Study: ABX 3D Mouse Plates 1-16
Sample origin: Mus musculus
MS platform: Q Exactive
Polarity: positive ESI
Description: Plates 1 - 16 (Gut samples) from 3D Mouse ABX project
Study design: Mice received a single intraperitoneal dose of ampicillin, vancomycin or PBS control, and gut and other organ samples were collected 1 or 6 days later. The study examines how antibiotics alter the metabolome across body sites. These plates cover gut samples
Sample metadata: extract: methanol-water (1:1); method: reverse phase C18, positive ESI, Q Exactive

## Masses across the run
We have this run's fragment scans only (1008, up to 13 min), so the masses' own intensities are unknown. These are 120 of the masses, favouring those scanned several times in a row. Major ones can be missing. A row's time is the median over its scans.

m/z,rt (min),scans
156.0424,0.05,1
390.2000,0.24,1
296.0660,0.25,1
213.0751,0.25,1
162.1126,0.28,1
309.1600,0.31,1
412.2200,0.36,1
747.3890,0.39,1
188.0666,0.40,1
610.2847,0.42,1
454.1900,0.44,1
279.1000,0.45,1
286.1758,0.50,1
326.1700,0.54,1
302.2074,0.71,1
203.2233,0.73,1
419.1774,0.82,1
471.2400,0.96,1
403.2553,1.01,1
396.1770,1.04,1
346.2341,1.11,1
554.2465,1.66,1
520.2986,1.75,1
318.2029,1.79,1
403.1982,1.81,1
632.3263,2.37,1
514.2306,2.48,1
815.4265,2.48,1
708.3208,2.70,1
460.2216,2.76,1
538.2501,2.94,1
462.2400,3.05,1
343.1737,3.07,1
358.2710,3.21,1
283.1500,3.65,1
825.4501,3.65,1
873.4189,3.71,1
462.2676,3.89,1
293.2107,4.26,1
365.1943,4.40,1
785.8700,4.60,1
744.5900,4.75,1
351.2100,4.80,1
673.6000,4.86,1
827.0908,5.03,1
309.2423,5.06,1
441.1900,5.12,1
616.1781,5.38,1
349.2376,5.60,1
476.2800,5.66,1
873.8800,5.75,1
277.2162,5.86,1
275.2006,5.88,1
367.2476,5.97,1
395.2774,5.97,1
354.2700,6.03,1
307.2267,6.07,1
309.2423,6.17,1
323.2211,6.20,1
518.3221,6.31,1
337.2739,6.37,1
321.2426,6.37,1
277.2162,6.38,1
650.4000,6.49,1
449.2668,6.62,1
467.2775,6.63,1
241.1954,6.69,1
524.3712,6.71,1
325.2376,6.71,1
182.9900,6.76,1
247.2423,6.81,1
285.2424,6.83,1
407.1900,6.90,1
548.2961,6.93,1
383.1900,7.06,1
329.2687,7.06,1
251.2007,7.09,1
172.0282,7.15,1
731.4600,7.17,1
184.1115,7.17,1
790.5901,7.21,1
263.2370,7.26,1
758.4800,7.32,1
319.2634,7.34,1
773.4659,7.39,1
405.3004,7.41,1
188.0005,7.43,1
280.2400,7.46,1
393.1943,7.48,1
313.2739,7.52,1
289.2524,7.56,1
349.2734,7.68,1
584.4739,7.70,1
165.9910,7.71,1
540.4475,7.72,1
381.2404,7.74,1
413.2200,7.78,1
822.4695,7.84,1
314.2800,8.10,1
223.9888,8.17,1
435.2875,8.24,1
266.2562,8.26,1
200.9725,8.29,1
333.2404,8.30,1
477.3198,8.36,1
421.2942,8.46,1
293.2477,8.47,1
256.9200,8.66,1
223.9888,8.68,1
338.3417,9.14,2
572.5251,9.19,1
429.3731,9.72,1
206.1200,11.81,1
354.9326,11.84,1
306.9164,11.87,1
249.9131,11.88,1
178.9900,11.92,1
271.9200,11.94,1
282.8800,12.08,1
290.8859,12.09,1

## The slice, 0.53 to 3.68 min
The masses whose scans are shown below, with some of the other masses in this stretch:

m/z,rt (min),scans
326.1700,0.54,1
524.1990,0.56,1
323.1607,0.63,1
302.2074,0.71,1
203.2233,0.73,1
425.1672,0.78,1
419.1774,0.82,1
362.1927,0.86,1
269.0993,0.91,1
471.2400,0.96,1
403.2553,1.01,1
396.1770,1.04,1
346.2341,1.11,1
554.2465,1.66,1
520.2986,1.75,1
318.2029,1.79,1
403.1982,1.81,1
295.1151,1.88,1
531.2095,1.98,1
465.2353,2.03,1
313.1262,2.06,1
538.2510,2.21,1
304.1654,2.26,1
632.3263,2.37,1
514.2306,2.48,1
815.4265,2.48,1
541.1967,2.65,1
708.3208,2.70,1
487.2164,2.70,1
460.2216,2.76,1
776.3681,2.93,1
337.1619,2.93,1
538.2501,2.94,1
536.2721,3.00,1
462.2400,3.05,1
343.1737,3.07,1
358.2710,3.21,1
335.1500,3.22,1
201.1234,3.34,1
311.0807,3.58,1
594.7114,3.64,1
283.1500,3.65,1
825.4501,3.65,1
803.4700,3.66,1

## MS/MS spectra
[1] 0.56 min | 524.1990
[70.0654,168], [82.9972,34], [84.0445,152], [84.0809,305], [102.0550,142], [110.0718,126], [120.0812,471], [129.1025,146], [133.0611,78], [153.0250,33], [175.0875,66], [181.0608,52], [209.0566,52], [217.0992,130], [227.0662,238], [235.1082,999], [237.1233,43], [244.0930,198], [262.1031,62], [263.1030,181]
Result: Tentative composition C22H30N5O10+. (p = 0.77).
Candidates for C22H29N5O10 [M+H]+, with the chance of each:
0.18 Asp-Phe-Asp-Gln, NC(=O)CCC(NC(=O)C(CC(=O)O)NC(=O)C(Cc1ccccc1)NC(=O)C(N)CC(=O)O)C(=O)O
0.82 none of these
Peaks:
263.1030 C13H15N2O4+
262.1031 C9H16N3O6+
244.0930 C9H14N3O5+
237.1233 C12H17N2O3+
235.1082 C12H15N2O3+
227.0662 C9H11N2O5+
209.0566 C9H9N2O4+
181.0608 C8H9N2O3+
175.0875 C10H11N2O+
133.0611 C4H9N2O3+
129.1025 C6H13N2O+
120.0812 C8H10N+
110.0718 C5H8N3+
102.0550 C4H8NO2+
84.0809 C5H10N+
84.0445 C4H6NO+
70.0654 C4H8N+

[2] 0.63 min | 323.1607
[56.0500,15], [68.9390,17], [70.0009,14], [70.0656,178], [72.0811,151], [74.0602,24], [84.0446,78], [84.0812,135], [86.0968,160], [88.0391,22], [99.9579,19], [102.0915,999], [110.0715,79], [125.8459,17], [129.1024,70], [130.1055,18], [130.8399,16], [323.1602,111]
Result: Tentative composition C16H23N2O5+. (p = 0.90).
Peaks:
323.1602 C16H23N2O5+ (precursor)
129.1024 C6H13N2O+
102.0915 C5H12NO+
86.0968 C5H12N+
84.0812 C5H10N+
84.0446 C4H6NO+
72.0811 C4H10N+
70.0656 C4H8N+

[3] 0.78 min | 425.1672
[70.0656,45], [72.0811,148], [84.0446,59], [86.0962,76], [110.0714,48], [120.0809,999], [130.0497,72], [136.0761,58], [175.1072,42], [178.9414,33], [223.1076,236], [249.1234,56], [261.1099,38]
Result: Likely formula C18H24N4O8 ([M+H]+, ion C18H25N4O8+). This scan alone may not settle the call. (p = 0.84).
Candidates for C18H24N4O8 [M+H]+, with the chance of each:
0.41 Asn-Glu-Tyr, NC(=O)CC(N)C(=O)NC(CCC(=O)O)C(=O)NC(Cc1ccc(O)cc1)C(=O)O
0.59 none of these
Peaks:
249.1234 C13H17N2O3+
223.1076 C11H15N2O3+
175.1072 C7H15N2O3+
136.0761 C8H10NO+
130.0497 C5H8NO3+
120.0809 C8H10N+
110.0714 C5H8N3+
86.0962 C5H12N+
84.0446 C4H6NO+
72.0811 C4H10N+
70.0656 C4H8N+

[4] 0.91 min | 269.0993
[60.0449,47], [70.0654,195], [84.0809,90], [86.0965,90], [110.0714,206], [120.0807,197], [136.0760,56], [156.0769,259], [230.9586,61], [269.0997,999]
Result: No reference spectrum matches. Candidate ion formulas, none certain: C9H13N6O4+, score 0.69. The first would be C9H12N6O4 as [M+H]+. If C9H13N6O4+: assigned product ions: 156.0769 C6H10N3O2+, 110.0714 C5H8N3+, 84.0809 C5H10N+, 70.0654 C4H8N+, 60.0449 C2H6NO+.

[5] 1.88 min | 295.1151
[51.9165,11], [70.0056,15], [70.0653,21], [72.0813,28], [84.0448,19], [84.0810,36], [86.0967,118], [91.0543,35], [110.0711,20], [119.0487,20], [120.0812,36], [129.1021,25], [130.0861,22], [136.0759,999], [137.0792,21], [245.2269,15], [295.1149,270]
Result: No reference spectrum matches. No formula scored well. By mass alone: 136.0759 C8H10NO+, 86.0967 C5H12N+. Possible markers: 136.0759 (tyrosine immonium).

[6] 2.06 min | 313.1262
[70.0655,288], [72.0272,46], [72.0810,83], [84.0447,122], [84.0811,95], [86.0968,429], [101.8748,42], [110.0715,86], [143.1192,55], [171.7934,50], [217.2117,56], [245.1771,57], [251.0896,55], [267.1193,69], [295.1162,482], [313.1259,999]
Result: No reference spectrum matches. Candidate ion formulas, none certain: C11H17N6O5+, score 0.75. The first would be C11H16N6O5 as [M+H]+. If C11H17N6O5+: fragments: 295.1162 C11H15N6O4+, 251.0896 C9H11N6O3+, 110.0715 C5H8N3+, 86.0968 C5H12N+, 84.0811 C5H10N+, 84.0447 C4H6NO+, 72.0810 C4H10N+, 70.0655 C4H8N+. Mass differences fit H2O to 295.1162.

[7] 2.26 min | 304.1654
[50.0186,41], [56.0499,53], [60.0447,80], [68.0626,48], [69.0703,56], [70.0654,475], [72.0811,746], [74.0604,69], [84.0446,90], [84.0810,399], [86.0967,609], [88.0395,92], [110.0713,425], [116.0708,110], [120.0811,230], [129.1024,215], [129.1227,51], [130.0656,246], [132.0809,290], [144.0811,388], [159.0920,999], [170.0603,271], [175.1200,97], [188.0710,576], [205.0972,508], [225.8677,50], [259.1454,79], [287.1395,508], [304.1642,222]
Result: Likely Val-trp, CC(C)C(N)C(=O)NC(Cc1c[nH]c2ccccc12)C(=O)O or a close isomer (C16H21N3O3, [M+H]+). (p = 0.74). Class: Carboxylic acids and derivatives.
Peaks:
304.1642 C16H22N3O3+ (precursor)
287.1395 C16H19N2O3+
259.1454 C15H19N2O2+
205.0972 C11H13N2O2+
188.0710 C11H10NO2+
170.0603 C11H8NO+
159.0920 C10H11N2+
144.0811 C10H10N+
132.0809 C9H10N+
130.0656 C9H8N+
129.1024 C6H13N2O+
120.0811 C8H10N+
116.0708 C5H10NO2+
110.0713 C5H8N3+
88.0395 C3H6NO2+
86.0967 C5H12N+
84.0810 C5H10N+
84.0446 C4H6NO+
74.0604 C3H8NO+
72.0811 C4H10N+
70.0654 C4H8N+
69.0703 C5H9+
60.0447 C2H6NO+
56.0499 C3H6N+

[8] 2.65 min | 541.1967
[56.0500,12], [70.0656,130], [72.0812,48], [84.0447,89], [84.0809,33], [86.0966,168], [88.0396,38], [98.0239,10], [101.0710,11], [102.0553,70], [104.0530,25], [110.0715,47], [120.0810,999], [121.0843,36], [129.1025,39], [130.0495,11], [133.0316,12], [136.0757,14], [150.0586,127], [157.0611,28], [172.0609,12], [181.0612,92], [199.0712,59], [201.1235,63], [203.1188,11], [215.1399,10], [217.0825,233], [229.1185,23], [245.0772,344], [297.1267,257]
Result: Likely formula C23H32N4O9S ([M+H]+, ion C23H33N4O9S+). (p = 0.76).
Candidates for C23H32N4O9S [M+H]+, with the chance of each:
0.06 CSCCC(NC(=O)C(Cc1ccccc1)NC(=O)C(CC(=O)O)NC(=O)C(N)CCC(=O)O)C(=O)O (in silico)
0.04 CSCCC(NC(=O)C(Cc1ccccc1)NC(=O)C(CCC(=O)O)NC(=O)C(N)CC(=O)O)C(=O)O (in silico)
0.90 none of these
Peaks:
297.1267 C14H21N2O3S+
245.0772 C9H13N2O6+
217.0825 C8H13N2O5+
201.1235 C9H17N2O3+
199.0712 C8H11N2O4+
181.0612 C8H9N2O3+
150.0586 C5H12NO2S+
120.0810 C8H10N+
110.0715 C5H8N3+
102.0553 C4H8NO2+
86.0966 C5H12N+
84.0447 C4H6NO+
72.0812 C4H10N+
70.0656 C4H8N+

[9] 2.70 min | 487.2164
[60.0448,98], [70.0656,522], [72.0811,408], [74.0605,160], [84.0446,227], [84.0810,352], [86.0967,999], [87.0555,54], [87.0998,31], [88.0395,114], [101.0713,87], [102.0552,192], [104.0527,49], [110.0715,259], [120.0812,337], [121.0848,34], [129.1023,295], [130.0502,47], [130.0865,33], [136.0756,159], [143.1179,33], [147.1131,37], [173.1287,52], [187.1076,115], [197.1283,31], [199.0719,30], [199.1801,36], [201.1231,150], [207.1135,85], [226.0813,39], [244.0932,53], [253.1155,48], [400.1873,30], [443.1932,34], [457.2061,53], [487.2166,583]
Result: Tentative composition C22H32N4NaO7+. This ion alone may not settle the call. (p = 0.65).
Peaks:
487.2166 C22H32N4NaO7+ (precursor)
457.2061 C21H30N4NaO6+
244.0932 C9H14N3O5+
207.1135 C11H15N2O2+
201.1231 C9H17N2O3+
187.1076 C8H15N2O3+
173.1287 C8H17N2O2+
136.0756 C8H10NO+
130.0502 C5H8NO3+
129.1023 C6H13N2O+
120.0812 C8H10N+
110.0715 C5H8N3+
102.0552 C4H8NO2+
101.0713 C4H9N2O+
88.0395 C3H6NO2+
87.0555 C3H7N2O+
86.0967 C5H12N+
84.0810 C5H10N+
84.0446 C4H6NO+
74.0605 C3H8NO+
72.0811 C4H10N+
70.0656 C4H8N+
60.0448 C2H6NO+

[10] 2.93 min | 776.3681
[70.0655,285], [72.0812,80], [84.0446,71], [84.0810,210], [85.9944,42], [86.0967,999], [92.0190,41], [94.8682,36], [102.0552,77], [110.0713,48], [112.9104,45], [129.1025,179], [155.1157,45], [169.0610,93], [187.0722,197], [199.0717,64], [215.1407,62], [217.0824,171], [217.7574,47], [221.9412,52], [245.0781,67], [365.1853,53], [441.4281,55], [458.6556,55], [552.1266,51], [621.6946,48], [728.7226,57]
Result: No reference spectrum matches. No formula scored well. By mass alone: 169.0610 C7H9N2O3+, 129.1025 C6H13N2O+, 102.0552 C4H8NO2+, 86.0967 C5H12N+, 84.0810 C5H10N+, 84.0446 C4H6NO+, 72.0812 C4H10N+, 70.0655 C4H8N+. Possible markers: 86.0967 (leucine or isoleucine immonium), 84.0810 (lysine or pipecolate immonium), 70.0655 (proline immonium).

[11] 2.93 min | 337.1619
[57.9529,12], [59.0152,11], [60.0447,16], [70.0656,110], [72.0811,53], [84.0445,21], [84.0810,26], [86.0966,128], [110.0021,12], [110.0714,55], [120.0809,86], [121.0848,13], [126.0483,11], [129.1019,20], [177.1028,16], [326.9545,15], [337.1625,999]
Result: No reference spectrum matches. Candidate ion formulas, none certain: C14H21N6O4+, score 0.41. By mass alone: 120.0809 C8H10N+, 110.0714 C5H8N3+, 86.0966 C5H12N+, 84.0810 C5H10N+, 84.0445 C4H6NO+, 72.0811 C4H10N+, 70.0656 C4H8N+, 60.0447 C2H6NO+. Possible markers: 120.0809 (phenylalanine immonium), 110.0714 (histidine immonium), 86.0966 (leucine or isoleucine immonium).

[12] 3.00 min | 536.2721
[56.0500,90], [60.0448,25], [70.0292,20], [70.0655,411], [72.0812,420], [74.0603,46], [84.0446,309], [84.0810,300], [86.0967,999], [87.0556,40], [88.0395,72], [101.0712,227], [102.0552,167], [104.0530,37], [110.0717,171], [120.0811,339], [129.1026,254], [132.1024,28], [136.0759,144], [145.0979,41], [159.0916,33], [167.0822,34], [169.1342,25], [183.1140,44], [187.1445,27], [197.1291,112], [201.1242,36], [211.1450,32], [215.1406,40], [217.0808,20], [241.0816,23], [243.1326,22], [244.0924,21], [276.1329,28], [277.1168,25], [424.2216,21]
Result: Tentative composition C25H38N5O8+. This scan alone may not settle the call. (p = 0.89).
Peaks:
197.1291 C10H17N2O2+
183.1140 C9H15N2O2+
145.0979 C6H13N2O2+
136.0759 C8H10NO+
129.1026 C6H13N2O+
120.0811 C8H10N+
110.0717 C5H8N3+
102.0552 C4H8NO2+
101.0712 C4H9N2O+
88.0395 C3H6NO2+
87.0556 C3H7N2O+
86.0967 C5H12N+
84.0810 C5H10N+
84.0446 C4H6NO+
74.0603 C3H8NO+
72.0812 C4H10N+
70.0655 C4H8N+
56.0500 C3H6N+

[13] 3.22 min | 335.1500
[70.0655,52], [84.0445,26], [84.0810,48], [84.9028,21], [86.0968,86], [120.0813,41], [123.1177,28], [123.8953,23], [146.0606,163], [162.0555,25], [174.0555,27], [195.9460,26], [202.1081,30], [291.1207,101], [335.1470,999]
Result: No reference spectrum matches. No formula scored well. By mass alone: 120.0813 C8H10N+, 86.0968 C5H12N+, 84.0810 C5H10N+, 84.0445 C4H6NO+, 70.0655 C4H8N+. Possible markers: 120.0813 (phenylalanine immonium), 86.0968 (leucine or isoleucine immonium), 84.0810 (lysine or pipecolate immonium).

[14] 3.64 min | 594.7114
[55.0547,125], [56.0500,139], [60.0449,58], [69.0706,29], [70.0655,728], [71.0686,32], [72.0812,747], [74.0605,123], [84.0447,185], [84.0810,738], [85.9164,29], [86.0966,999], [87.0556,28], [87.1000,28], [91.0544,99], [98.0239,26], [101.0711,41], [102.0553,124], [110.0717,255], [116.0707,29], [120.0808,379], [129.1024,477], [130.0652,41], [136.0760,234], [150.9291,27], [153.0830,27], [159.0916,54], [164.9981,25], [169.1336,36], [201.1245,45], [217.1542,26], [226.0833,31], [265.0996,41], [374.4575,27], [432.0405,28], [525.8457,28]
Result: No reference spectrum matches. No formula scored well. By mass alone: 159.0916 C10H11N2+, 136.0760 C8H10NO+, 129.1024 C6H13N2O+, 120.0808 C8H10N+, 110.0717 C5H8N3+, 102.0553 C4H8NO2+, 91.0544 C7H7+, 86.0966 C5H12N+, 84.0810 C5H10N+, 84.0447 C4H6NO+, 74.0605 C3H8NO+, 72.0812 C4H10N+, 70.0655 C4H8N+, 60.0449 C2H6NO+, 56.0500 C3H6N+, 55.0547 C4H7+. Possible markers: 136.0760 (tyrosine immonium), 120.0808 (phenylalanine immonium), 110.0717 (histidine immonium).

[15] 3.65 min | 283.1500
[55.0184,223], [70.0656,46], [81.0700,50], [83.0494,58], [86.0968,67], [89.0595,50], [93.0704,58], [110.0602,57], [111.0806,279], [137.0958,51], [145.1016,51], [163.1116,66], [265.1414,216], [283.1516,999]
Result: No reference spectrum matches. No formula scored well. By mass alone: 145.1016 C11H13+, 111.0806 C7H11O+, 89.0595 C4H9O2+, 86.0968 C5H12N+, 83.0494 C5H7O+, 81.0700 C6H9+, 70.0656 C4H8N+, 55.0184 C3H3O+. Possible markers: 89.0595 (polyethylene glycol unit), 86.0968 (leucine or isoleucine immonium), 70.0656 (proline immonium).

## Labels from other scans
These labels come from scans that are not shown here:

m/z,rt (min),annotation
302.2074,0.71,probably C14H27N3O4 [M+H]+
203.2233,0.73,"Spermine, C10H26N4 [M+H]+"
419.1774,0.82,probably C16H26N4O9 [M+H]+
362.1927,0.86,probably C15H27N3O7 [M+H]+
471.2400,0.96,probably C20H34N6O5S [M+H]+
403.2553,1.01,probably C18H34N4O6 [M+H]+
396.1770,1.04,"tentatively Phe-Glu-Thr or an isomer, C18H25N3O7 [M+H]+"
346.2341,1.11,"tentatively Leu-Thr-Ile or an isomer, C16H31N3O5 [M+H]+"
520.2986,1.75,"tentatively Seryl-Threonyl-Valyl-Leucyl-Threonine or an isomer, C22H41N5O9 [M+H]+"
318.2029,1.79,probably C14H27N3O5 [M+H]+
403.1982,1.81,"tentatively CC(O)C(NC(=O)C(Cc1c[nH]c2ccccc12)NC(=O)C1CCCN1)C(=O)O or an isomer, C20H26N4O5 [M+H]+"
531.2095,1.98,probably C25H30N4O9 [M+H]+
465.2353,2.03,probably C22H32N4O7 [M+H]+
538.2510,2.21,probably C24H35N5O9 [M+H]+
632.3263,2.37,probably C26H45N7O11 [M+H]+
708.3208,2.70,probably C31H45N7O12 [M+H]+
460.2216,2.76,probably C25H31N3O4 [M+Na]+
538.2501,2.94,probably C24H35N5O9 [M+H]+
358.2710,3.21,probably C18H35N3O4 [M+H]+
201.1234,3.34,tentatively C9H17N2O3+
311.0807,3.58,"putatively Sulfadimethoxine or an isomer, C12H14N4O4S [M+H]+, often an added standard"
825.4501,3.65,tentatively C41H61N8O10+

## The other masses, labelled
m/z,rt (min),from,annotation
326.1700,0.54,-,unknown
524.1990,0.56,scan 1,tentatively C22H30N5O10+
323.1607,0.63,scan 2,tentatively C16H23N2O5+
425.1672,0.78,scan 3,probably C18H24N4O8 [M+H]+
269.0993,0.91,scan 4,unknown
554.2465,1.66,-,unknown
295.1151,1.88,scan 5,unknown
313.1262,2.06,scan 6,unknown
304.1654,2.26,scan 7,"likely Val-trp or an isomer, C16H21N3O3 [M+H]+"
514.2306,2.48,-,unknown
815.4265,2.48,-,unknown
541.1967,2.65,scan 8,probably C23H32N4O9S [M+H]+
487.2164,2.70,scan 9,tentatively C22H32N4NaO7+
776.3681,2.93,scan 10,unknown
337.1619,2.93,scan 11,unknown
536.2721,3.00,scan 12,tentatively C25H38N5O8+
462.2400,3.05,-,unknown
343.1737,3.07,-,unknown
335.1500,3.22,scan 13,unknown
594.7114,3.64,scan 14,unknown
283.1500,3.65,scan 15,unknown
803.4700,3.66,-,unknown